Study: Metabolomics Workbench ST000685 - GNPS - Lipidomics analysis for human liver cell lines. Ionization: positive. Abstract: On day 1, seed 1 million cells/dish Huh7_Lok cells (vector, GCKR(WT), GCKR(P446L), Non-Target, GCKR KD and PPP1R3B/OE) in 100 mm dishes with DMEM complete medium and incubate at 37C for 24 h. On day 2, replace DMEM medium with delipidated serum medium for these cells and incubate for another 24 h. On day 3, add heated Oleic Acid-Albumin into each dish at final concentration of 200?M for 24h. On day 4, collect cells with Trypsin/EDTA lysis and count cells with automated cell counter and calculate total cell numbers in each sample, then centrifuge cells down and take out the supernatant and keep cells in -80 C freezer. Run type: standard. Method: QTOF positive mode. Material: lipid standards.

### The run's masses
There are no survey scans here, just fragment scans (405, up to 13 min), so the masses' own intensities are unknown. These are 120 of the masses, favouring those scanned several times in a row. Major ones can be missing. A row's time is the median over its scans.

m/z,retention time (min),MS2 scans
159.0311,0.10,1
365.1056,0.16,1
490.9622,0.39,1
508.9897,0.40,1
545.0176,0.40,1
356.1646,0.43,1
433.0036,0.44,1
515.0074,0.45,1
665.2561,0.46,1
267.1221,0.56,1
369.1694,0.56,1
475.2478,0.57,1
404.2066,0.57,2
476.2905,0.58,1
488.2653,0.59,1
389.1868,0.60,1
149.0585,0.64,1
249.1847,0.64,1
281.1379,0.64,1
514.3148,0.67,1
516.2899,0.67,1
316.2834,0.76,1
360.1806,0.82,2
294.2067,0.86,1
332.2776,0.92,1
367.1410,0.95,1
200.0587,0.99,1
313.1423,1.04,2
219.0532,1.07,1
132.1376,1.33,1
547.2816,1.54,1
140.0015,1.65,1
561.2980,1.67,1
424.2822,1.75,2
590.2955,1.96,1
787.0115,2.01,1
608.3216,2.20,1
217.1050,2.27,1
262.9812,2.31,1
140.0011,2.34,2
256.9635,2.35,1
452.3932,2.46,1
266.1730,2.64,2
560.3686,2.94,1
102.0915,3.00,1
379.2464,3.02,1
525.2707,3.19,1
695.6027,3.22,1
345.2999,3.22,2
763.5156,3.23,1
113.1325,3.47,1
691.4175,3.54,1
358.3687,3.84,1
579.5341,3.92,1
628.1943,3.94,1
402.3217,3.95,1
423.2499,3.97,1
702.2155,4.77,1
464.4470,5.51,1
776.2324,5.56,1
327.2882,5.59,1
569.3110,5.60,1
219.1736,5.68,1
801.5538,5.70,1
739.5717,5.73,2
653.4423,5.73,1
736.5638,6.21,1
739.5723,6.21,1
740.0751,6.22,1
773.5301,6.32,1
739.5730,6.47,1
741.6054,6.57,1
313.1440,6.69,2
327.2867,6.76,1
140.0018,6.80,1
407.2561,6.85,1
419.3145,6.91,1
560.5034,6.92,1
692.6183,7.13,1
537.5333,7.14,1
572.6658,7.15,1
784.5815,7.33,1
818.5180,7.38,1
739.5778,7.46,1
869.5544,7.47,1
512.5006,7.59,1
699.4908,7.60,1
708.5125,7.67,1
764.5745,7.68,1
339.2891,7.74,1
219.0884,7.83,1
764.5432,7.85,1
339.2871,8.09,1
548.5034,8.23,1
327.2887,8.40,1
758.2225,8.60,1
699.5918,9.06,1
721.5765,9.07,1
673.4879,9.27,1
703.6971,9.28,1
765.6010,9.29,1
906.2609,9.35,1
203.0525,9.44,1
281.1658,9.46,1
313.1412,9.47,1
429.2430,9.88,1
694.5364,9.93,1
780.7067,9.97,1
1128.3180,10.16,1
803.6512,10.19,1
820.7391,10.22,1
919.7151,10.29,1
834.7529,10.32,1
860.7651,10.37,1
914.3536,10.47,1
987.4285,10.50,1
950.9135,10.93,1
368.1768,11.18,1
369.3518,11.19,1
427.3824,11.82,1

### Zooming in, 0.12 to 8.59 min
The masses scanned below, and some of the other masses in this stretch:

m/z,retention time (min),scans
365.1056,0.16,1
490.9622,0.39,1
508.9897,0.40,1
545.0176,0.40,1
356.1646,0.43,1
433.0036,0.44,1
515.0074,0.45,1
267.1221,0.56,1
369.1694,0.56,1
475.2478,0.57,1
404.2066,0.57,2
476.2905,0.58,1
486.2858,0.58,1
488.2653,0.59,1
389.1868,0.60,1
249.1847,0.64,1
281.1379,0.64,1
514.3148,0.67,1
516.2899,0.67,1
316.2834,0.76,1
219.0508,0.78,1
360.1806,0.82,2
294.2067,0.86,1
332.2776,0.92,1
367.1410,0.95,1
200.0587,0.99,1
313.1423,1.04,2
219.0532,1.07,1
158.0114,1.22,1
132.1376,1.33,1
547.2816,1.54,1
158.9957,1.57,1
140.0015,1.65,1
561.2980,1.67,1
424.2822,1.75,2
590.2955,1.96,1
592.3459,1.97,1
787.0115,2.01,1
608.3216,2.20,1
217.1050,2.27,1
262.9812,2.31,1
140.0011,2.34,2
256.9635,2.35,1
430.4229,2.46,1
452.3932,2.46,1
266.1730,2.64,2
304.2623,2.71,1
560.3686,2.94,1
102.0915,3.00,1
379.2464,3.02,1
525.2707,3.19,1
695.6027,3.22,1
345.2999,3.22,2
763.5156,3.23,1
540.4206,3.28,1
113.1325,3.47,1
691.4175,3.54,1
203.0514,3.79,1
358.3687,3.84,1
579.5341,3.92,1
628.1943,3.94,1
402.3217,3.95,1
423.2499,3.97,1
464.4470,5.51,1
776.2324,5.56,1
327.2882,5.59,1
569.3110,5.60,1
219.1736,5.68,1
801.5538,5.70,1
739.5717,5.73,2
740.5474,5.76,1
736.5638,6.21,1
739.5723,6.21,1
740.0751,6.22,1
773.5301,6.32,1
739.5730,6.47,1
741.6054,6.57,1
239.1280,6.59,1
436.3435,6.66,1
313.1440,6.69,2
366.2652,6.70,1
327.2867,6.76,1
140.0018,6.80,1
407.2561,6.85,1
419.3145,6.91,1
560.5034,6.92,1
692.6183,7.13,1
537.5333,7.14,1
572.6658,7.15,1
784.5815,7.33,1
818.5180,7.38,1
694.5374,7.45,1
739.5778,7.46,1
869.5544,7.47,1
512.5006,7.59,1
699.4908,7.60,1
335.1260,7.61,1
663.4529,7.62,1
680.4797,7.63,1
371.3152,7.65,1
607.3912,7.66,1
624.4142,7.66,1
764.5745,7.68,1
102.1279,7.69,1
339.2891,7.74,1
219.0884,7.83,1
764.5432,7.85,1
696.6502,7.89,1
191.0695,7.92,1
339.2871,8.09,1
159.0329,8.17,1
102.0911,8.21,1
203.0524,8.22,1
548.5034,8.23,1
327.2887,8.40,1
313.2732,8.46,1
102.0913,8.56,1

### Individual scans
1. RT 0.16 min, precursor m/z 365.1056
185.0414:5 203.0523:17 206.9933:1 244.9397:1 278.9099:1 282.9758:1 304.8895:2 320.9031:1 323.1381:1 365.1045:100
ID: Likely formula C12H22O11 ([M+Na]+, ion C12H22NaO11+). (p = 0.71).
Fragment ions:
  365.1045 = precursor
  203.0523 = C6H12NaO6+ (C6H10O5 lost)
  185.0414 = C6H10NaO5+ (C6H12O6 lost)

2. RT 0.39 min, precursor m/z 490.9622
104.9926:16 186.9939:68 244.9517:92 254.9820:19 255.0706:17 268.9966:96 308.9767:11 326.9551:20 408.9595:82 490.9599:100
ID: Probably not a sample metabolite as such: salt cluster ion, C10H15O10ClNa7+. (p = 0.64)

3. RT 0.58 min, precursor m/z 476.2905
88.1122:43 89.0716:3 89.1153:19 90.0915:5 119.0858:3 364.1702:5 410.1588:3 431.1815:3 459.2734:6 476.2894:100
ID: By mass alone: 119.0858 C9H11+, 90.0915 C4H12NO+, 89.0716 C3H9N2O+, 88.1122 C5H14N+. No confident formula. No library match.

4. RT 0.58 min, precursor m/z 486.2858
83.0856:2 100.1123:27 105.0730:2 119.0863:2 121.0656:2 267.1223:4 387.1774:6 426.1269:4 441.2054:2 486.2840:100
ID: By mass alone: 119.0863 C9H11+, 100.1123 C6H14N+, 83.0856 C6H11+. No confident formula. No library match.

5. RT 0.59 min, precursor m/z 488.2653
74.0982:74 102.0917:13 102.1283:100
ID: By mass alone: 102.1283 C6H16N+, 102.0917 C5H12NO+. No confident formula. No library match.

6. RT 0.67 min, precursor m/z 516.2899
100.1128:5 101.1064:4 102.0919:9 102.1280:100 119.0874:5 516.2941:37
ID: By mass alone: 102.1280 C6H16N+, 102.0919 C5H12NO+. No confident formula. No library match.

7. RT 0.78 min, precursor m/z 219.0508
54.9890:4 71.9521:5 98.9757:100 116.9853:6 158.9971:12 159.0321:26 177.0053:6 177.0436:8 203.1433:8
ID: Likely metal adduct ion. (p = 0.60)

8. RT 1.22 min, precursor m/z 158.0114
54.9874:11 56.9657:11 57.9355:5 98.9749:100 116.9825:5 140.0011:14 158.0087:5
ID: Likely inorganic or metal-containing ion. (p = 0.80)

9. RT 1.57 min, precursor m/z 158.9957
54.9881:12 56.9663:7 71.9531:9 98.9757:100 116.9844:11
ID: Likely inorganic or metal-containing ion. (p = 0.80)

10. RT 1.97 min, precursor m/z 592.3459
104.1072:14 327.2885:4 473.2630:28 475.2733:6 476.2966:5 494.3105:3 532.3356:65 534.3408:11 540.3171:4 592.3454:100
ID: By mass alone: 104.1072 C5H14NO+. Tentative formulas, best first: C30H51NNaO9+, score 0.13. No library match.

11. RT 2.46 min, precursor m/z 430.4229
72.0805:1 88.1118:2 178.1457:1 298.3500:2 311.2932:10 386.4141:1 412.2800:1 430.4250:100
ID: By mass alone: 88.1118 C5H14N+, 72.0805 C4H10N+. No confident formula. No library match.

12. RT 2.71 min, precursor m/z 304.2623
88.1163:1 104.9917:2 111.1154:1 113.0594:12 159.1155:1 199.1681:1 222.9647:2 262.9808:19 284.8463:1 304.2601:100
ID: Ion formula C18H35NNaO+; adduct and structure open. This ion alone may not settle the call.

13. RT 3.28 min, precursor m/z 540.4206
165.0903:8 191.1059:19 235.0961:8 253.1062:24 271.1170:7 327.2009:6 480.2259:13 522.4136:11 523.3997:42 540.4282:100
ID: Ion formula probably C31H58NO6+. (p = 0.69).
Fragment ions:
  540.4282 = precursor
  523.3997 = C31H55O6+ (NH3 lost)
  522.4136 = C31H56NO5+ (H2O lost)
  327.2009 = C17H29NO5+•
  271.1170 = C13H19O6+
  253.1062 = C13H17O5+
  235.0961 = C13H15O4+
  191.1059 = C12H15O2+
  165.0903 = C10H13O2+

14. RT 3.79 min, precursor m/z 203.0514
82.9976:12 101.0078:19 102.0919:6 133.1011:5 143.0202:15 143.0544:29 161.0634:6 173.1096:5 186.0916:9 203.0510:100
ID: No confident formula. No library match.

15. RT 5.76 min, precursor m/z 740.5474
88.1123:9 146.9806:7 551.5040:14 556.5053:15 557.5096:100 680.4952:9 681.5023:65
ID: By mass alone: 88.1123 C5H14N+. Tentative formulas, best first: C45H74NO7+, score 0.24; C38H78NO12+, score 0.09. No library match.

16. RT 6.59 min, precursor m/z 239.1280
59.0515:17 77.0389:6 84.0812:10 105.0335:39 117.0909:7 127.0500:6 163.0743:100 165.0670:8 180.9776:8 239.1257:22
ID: By mass alone: 84.0812 C5H10N+, 77.0389 C6H5+. No confident formula. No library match.

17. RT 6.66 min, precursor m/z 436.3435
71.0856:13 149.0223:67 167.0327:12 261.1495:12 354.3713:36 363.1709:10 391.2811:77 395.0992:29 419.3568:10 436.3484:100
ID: By mass alone: 71.0856 C5H11+. No confident formula. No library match.

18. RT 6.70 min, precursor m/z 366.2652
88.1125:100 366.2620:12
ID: By mass alone: 88.1125 C5H14N+. Tentative formulas, best first: C21H36NO4+, score 0.38. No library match.

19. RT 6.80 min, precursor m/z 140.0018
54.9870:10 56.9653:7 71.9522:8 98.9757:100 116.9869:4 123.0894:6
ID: Likely inorganic or metal-containing ion. (p = 0.80)

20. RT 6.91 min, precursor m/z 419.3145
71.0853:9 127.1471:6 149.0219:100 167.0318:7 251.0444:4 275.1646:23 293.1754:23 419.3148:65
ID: Likely Diisononyl phthalate, CC(C)CCCCCCOC(=O)c1ccccc1C(=O)OCCCCCCC(C)C or a close isomer (C26H42O4, [M+H]+). (p = 0.76).
Fragment ions:
  419.3148 = precursor
  293.1754 = C17H25O4+ (C9H18 lost)
  275.1646 = C17H23O3+ (C9H20O lost)
  149.0219 = C8H5O3+
  127.1471 = C9H19+
  71.0853 = C5H11+

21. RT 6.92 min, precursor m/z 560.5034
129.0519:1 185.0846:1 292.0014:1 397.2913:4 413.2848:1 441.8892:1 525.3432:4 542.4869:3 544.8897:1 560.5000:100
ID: Ion formula C34H67NNaO3+; adduct and structure open. This ion alone may not settle the call.

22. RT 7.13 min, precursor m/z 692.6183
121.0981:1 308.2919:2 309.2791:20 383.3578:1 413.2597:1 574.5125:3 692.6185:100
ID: Ion formula probably C43H82NO5+. (p = 0.77).
Fragment ions:
  692.6185 = precursor
  574.5125 = C41H66O+•
  309.2791 = C20H37O2+
  308.2919 = C20H38NO+

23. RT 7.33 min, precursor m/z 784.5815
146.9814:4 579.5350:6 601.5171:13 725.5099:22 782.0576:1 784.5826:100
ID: Ion formula probably C42H84NNaO8P+. (p = 0.63).
Fragment ions:
  784.5826 = precursor
  725.5099 = C39H75NaO8P+ (C3H9N lost)
  146.9814 = C2H5NaO4P+

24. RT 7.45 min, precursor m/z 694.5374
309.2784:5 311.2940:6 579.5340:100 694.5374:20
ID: Ion formula probably C37H77NO8P+.

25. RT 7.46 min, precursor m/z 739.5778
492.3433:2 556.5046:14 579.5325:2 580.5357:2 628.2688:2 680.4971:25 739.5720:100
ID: Probably SM 35:1;O2, C40H81N2O6P, as [M+Na]+. (p = 0.85).
Fragment ions:
  739.5720 = precursor
  680.4971 = C37H72NNaO6P+ (C3H9N lost)

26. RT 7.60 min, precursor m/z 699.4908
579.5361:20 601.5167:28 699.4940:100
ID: Likely formula C37H73O8P ([M+Na]+, ion C37H73NaO8P+). (p = 0.80).
Fragment ions:
  699.4940 = precursor
  601.5167 = C37H70NaO4+ (H3PO4 lost)

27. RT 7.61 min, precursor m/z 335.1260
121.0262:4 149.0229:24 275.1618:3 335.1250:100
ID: Likely Benzyl butyl phthalate, CCCCOC(=O)c1ccccc1C(=O)OCc1ccccc1 or a close isomer (C19H20O4, [M+Na]+). This ion alone may not settle the call. (p = 0.79).
Fragment ions:
  335.1250 = precursor
  149.0229 = C8H5O3+ (C11H15NaO lost)
  121.0262 = C5H6NaO2+

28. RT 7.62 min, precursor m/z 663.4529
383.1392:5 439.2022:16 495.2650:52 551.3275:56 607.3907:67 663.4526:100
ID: [M+H]+ of Tris(2,4-di-tert-butylphenyl)phosphate (C42H63O4P); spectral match. C(C)(C)(C)c1cc(C(C)(C)C)ccc1OP(=O)(Oc1ccc(C(C)(C)C)cc1C(C)(C)C)Oc1ccc(C(C)(C)C)cc1C(C)(C)C.
Fragment ions:
  663.4526 = precursor
  607.3907 = C38H56O4P+ (C4H8 lost)
  551.3275 = C34H48O4P+ (C8H16 lost)
  495.2650 = C30H40O4P+ (C12H24 lost)
  439.2022 = C26H32O4P+
  383.1392 = C22H24O4P+

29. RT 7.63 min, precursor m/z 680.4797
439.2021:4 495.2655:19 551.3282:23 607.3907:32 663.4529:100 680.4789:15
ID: Appears at about the same time as scan 28, and the two masses fit one molecule, C42H63O4P, as [M+H]+ there and [M+NH4]+ here. Likely Tris(2,4-di-tert-butylphenyl)phosphate, CC(C)(C)c1ccc(OP(=O)(Oc2ccc(C(C)(C)C)cc2C(C)(C)C)Oc2ccc(C(C)(C)C)cc2C(C)(C)C)c(C(C)(C)C)c1 (C42H63O4P, [M+NH4]+). (p = 0.73).
Fragment ions:
  680.4789 = precursor
  663.4529 = C42H64O4P+ (NH3 lost)
  607.3907 = C38H56O4P+ (C4H11N lost)
  551.3282 = C34H48O4P+ (C8H19N lost)
  495.2655 = C30H40O4P+ (C12H27N lost)
  439.2021 = C26H32O4P+
Ranked candidates for C42H63O4P [M+NH4]+:
  Tris(2,4-di-tert-butylphenyl)phosphate, CC(C)(C)c1ccc(OP(=O)(Oc2ccc(C(C)(C)C)cc2C(C)(C)C)Oc2ccc(C(C)(C)C)cc2C(C)(C)C)c(C(C)(C)C)c1 73%
  tris(3,5-ditert-butylphenyl) phosphate, CC(C)(C)c1cc(OP(=O)(Oc2cc(C(C)(C)C)cc(C(C)(C)C)c2)Oc2cc(C(C)(C)C)cc(C(C)(C)C)c2)cc(C(C)(C)C)c1 4%
  not listed 23%

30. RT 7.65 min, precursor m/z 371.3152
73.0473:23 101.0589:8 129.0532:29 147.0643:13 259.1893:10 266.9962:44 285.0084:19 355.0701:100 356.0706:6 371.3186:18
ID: Ion formula C22H43O4+; adduct and structure open.

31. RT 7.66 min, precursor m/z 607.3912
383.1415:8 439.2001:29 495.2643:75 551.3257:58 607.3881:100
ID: Likely formula C38H55O4P ([M+H]+, ion C38H56O4P+). (p = 0.87).
Fragment ions:
  607.3881 = precursor
  551.3257 = C34H48O4P+ (C4H8 lost)
  495.2643 = C30H40O4P+ (C8H16 lost)
  439.2001 = C26H32O4P+ (C12H24 lost)
  383.1415 = C22H24O4P+
Ranked candidates for C38H55O4P [M+H]+:
  CC(C)(C)c1ccc(OP(=O)(Oc2ccc(C(C)(C)C)cc2C(C)(C)C)Oc2ccc(C(C)(C)C)cc2C(C)(C)C)cc1 (in silico) 16%
  (2-tert-butylphenyl) bis(2,4-ditert-butylphenyl) phosphate, CC(C)(C)c1ccc(OP(=O)(Oc2ccccc2C(C)(C)C)Oc2ccc(C(C)(C)C)cc2C(C)(C)C)c(C(C)(C)C)c1 4%
  not listed 80%

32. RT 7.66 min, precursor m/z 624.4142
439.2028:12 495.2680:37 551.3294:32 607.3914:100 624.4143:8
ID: Appears at about the same time as scan 31, and together they fit one molecule, C38H55O4P, as [M+H]+ there and [M+NH4]+ here. So this ion is probably C38H59NO4P+.
Fragment ions:
  624.4143 = precursor
  607.3914 = C38H56O4P+ (NH3 lost)
  551.3294 = C34H48O4P+ (C4H11N lost)
  439.2028 = C26H32O4P+ (C12H27N lost)
Ranked candidates for C38H55O4P [M+NH4]+:
  CC(C)(C)c1ccc(OP(=O)(Oc2ccc(C(C)(C)C)cc2C(C)(C)C)Oc2ccc(C(C)(C)C)cc2C(C)(C)C)cc1 (in silico) 15%
  not listed 85%

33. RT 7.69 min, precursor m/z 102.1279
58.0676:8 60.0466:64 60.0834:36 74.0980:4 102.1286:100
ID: Ion formula probably C6H16N+.

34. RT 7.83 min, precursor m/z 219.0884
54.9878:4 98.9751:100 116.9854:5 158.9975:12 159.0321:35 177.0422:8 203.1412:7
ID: Likely metal adduct ion. (p = 0.71)

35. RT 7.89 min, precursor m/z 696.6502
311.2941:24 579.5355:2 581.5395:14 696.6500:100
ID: [M]+ of C43H86NO5; a weak lead is 2-hydroxyethyl-methyl-bis(2-octadecanoyloxyethyl)azanium, CCCCCCCCCCCCCCCCCC(=O)OCC[N+](C)(CCO)CCOC(=O)CCCCCCCCCCCCCCCCC or something close to it. (p = 0.51).
Fragment ions:
  696.6500 = precursor
  311.2941 = C20H39O2+
Ranked candidates:
  2-hydroxyethyl-methyl-bis(2-octadecanoyloxyethyl)azanium, CCCCCCCCCCCCCCCCCC(=O)OCC[N+](C)(CCO)CCOC(=O)CCCCCCCCCCCCCCCCC as [M]+ 41%
  CCCCCCCCCCCCCCCCCC(=O)OCCN(CCCO)CCOC(=O)CCCCCCCCCCCCCCCCC as [M+H]+ 7%
  not listed 52%

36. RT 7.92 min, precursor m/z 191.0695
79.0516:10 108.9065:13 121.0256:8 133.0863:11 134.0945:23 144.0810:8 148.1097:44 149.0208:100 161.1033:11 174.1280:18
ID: No confident formula. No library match.

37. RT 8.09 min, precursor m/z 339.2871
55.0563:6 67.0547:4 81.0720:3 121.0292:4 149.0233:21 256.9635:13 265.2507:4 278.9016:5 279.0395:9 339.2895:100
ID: Ion formula probably C21H39O3+. This scan alone may not settle the call.

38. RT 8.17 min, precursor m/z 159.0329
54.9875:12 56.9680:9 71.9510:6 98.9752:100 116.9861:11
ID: Likely inorganic or metal-containing ion. (p = 0.80)

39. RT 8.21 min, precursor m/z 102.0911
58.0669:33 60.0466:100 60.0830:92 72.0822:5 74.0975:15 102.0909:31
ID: Ion formula probably C5H12NO+.

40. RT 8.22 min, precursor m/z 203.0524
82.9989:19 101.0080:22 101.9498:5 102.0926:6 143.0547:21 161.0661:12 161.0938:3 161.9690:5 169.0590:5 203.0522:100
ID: Ion formula probably C6H12NaO6+. The call may need more than this one scan.

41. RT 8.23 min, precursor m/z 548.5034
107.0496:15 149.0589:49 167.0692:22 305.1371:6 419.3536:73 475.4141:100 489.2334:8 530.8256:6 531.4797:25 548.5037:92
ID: Likely Irganox 1076, CCCCCCCCCCCCCCCCCCOC(=O)CCc1cc(C(C)(C)C)c(O)c(C(C)(C)C)c1 or a close isomer (C35H62O3, [M+NH4]+). (p = 0.76).
Fragment ions:
  548.5037 = precursor
  475.4141 = C31H55O3+ (C4H11N lost)
  419.3536 = C27H47O3+ (C8H19N lost)
  167.0692 = C9H11O3+
  149.0589 = C9H9O2+
  107.0496 = C7H7O+

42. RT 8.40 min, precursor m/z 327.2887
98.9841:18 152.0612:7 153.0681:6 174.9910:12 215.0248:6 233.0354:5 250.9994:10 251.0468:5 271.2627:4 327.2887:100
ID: Ion formula probably C20H39O3+. The call may need more than this one scan.

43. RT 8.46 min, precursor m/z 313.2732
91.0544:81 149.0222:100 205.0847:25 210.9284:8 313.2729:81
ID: Ion formula C19H37O3+; adduct and structure open. This scan alone may not settle the call.

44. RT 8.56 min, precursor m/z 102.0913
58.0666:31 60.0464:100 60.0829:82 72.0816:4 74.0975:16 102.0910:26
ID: Ion formula probably C5H12NO+.

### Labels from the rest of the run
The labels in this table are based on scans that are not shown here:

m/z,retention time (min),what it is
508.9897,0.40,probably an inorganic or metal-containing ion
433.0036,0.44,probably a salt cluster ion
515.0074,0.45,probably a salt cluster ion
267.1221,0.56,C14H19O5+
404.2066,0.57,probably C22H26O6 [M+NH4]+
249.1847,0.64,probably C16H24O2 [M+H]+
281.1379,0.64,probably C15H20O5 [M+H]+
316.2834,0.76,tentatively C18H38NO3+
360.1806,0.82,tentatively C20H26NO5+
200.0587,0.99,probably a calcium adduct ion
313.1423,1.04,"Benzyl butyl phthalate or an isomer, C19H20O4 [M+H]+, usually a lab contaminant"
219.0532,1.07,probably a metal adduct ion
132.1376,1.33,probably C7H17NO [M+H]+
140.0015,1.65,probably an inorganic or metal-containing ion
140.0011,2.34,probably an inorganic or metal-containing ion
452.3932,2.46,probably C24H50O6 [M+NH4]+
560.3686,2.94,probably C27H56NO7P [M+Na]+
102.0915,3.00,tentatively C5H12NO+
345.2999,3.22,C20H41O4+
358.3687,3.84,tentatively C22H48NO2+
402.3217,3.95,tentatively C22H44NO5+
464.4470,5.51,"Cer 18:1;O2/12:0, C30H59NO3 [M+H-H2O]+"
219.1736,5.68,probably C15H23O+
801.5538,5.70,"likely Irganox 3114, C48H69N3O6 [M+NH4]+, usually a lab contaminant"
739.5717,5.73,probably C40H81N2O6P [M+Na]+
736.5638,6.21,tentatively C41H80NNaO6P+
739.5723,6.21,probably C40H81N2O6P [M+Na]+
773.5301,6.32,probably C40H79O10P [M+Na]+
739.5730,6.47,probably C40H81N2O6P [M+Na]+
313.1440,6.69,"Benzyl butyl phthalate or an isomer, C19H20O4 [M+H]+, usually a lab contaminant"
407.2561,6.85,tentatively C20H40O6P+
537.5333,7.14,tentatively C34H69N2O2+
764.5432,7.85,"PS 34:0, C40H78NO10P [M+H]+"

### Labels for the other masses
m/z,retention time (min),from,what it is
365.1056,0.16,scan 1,probably C12H22O11 [M+Na]+
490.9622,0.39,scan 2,probably a salt cluster ion
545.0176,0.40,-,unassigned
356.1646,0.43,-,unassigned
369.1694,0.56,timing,probably [M+H-H2O]+ of the molecule that gives 404.2066 (C22H26O6)
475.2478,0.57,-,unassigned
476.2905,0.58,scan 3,unassigned
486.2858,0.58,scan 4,unassigned
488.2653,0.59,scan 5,unassigned
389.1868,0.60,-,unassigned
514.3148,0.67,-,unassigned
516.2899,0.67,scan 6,unassigned
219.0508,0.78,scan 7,probably a metal adduct ion
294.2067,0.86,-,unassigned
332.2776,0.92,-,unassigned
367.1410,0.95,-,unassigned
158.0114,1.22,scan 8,probably an inorganic or metal-containing ion
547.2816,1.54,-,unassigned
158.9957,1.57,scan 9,probably an inorganic or metal-containing ion
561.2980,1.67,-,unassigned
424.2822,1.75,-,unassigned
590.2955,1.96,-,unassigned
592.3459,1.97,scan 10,unassigned
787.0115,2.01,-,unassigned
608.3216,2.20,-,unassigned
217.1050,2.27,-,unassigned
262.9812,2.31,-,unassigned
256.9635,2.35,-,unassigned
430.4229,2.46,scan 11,unassigned
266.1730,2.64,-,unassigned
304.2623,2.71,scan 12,probably C18H35NNaO+
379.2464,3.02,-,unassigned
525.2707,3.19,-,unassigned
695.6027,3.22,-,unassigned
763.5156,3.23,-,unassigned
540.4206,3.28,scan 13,tentatively C31H58NO6+
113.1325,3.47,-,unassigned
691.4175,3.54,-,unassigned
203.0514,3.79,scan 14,unassigned
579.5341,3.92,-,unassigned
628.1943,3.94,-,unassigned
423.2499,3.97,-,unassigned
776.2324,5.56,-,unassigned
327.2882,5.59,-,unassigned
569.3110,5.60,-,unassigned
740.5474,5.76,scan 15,unassigned
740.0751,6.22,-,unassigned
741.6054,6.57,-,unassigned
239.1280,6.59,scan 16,unassigned
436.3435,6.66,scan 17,unassigned
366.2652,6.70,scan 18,unassigned
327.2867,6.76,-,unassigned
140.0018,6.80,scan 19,probably an inorganic or metal-containing ion
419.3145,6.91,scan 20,"likely Diisononyl phthalate or an isomer, C26H42O4 [M+H]+, usually a lab contaminant"
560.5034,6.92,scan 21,probably C34H67NNaO3+
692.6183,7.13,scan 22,tentatively C43H82NO5+
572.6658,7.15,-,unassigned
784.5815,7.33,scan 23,tentatively C42H84NNaO8P+
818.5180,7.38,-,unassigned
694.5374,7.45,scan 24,tentatively C37H77NO8P+
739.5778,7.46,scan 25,"likely SM 35:1;O2, C40H81N2O6P [M+Na]+"
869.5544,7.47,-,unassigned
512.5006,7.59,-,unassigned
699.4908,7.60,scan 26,probably C37H73O8P [M+Na]+
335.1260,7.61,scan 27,"likely Benzyl butyl phthalate or an isomer, C19H20O4 [M+Na]+, usually a lab contaminant"
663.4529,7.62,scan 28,"putatively Tris(2,4-di-tert-butylphenyl)phosphate, C42H63O4P [M+H]+, usually a lab contaminant"
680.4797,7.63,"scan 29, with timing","probably [M+NH4]+ of the molecule that gives 663.4529 (putatively Tris(2,4-di-tert-butylphenyl)phosphate), usually a lab contaminant"
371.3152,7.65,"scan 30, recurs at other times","probably C22H43O4+ (perhaps background, or a peak's tail)"
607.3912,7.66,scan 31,probably C38H55O4P [M+H]+
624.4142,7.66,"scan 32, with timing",probably [M+NH4]+ of the molecule that gives 607.3912 (C38H55O4P)
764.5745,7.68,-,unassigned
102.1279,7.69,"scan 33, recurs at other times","tentatively C6H16N+ (perhaps background, or a peak's tail)"
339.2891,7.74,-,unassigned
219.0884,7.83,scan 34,probably a metal adduct ion
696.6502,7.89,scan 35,"tentatively 2-hydroxyethyl-methyl-bis(2-octadecanoyloxyethyl)azanium or an isomer, C43H86NO5 [M]+, usually a lab contaminant"
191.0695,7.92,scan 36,unassigned
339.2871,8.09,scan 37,tentatively C21H39O3+
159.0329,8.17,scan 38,probably an inorganic or metal-containing ion
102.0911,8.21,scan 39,tentatively C5H12NO+
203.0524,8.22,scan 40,tentatively C6H12NaO6+
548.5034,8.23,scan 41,"likely Irganox 1076 or an isomer, C35H62O3 [M+NH4]+, usually a lab contaminant"
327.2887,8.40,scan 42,tentatively C20H39O3+
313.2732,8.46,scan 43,probably C19H37O3+
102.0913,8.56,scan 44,tentatively C5H12NO+

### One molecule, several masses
- At 0.57 min, 2 masses probably come from one molecule, C22H26O6: 404.2066 [M+NH4]+ and 369.1694 [M+H-H2O]+.
- At 7.62 min, 2 masses probably come from one molecule, putatively Tris(2,4-di-tert-butylphenyl)phosphate (C42H63O4P), usually a lab contaminant: 663.4529 [M+H]+ and 680.4797 [M+NH4]+.
- At 7.66 min, 2 masses probably come from one molecule, C38H55O4P: 607.3912 [M+H]+ and 624.4142 [M+NH4]+.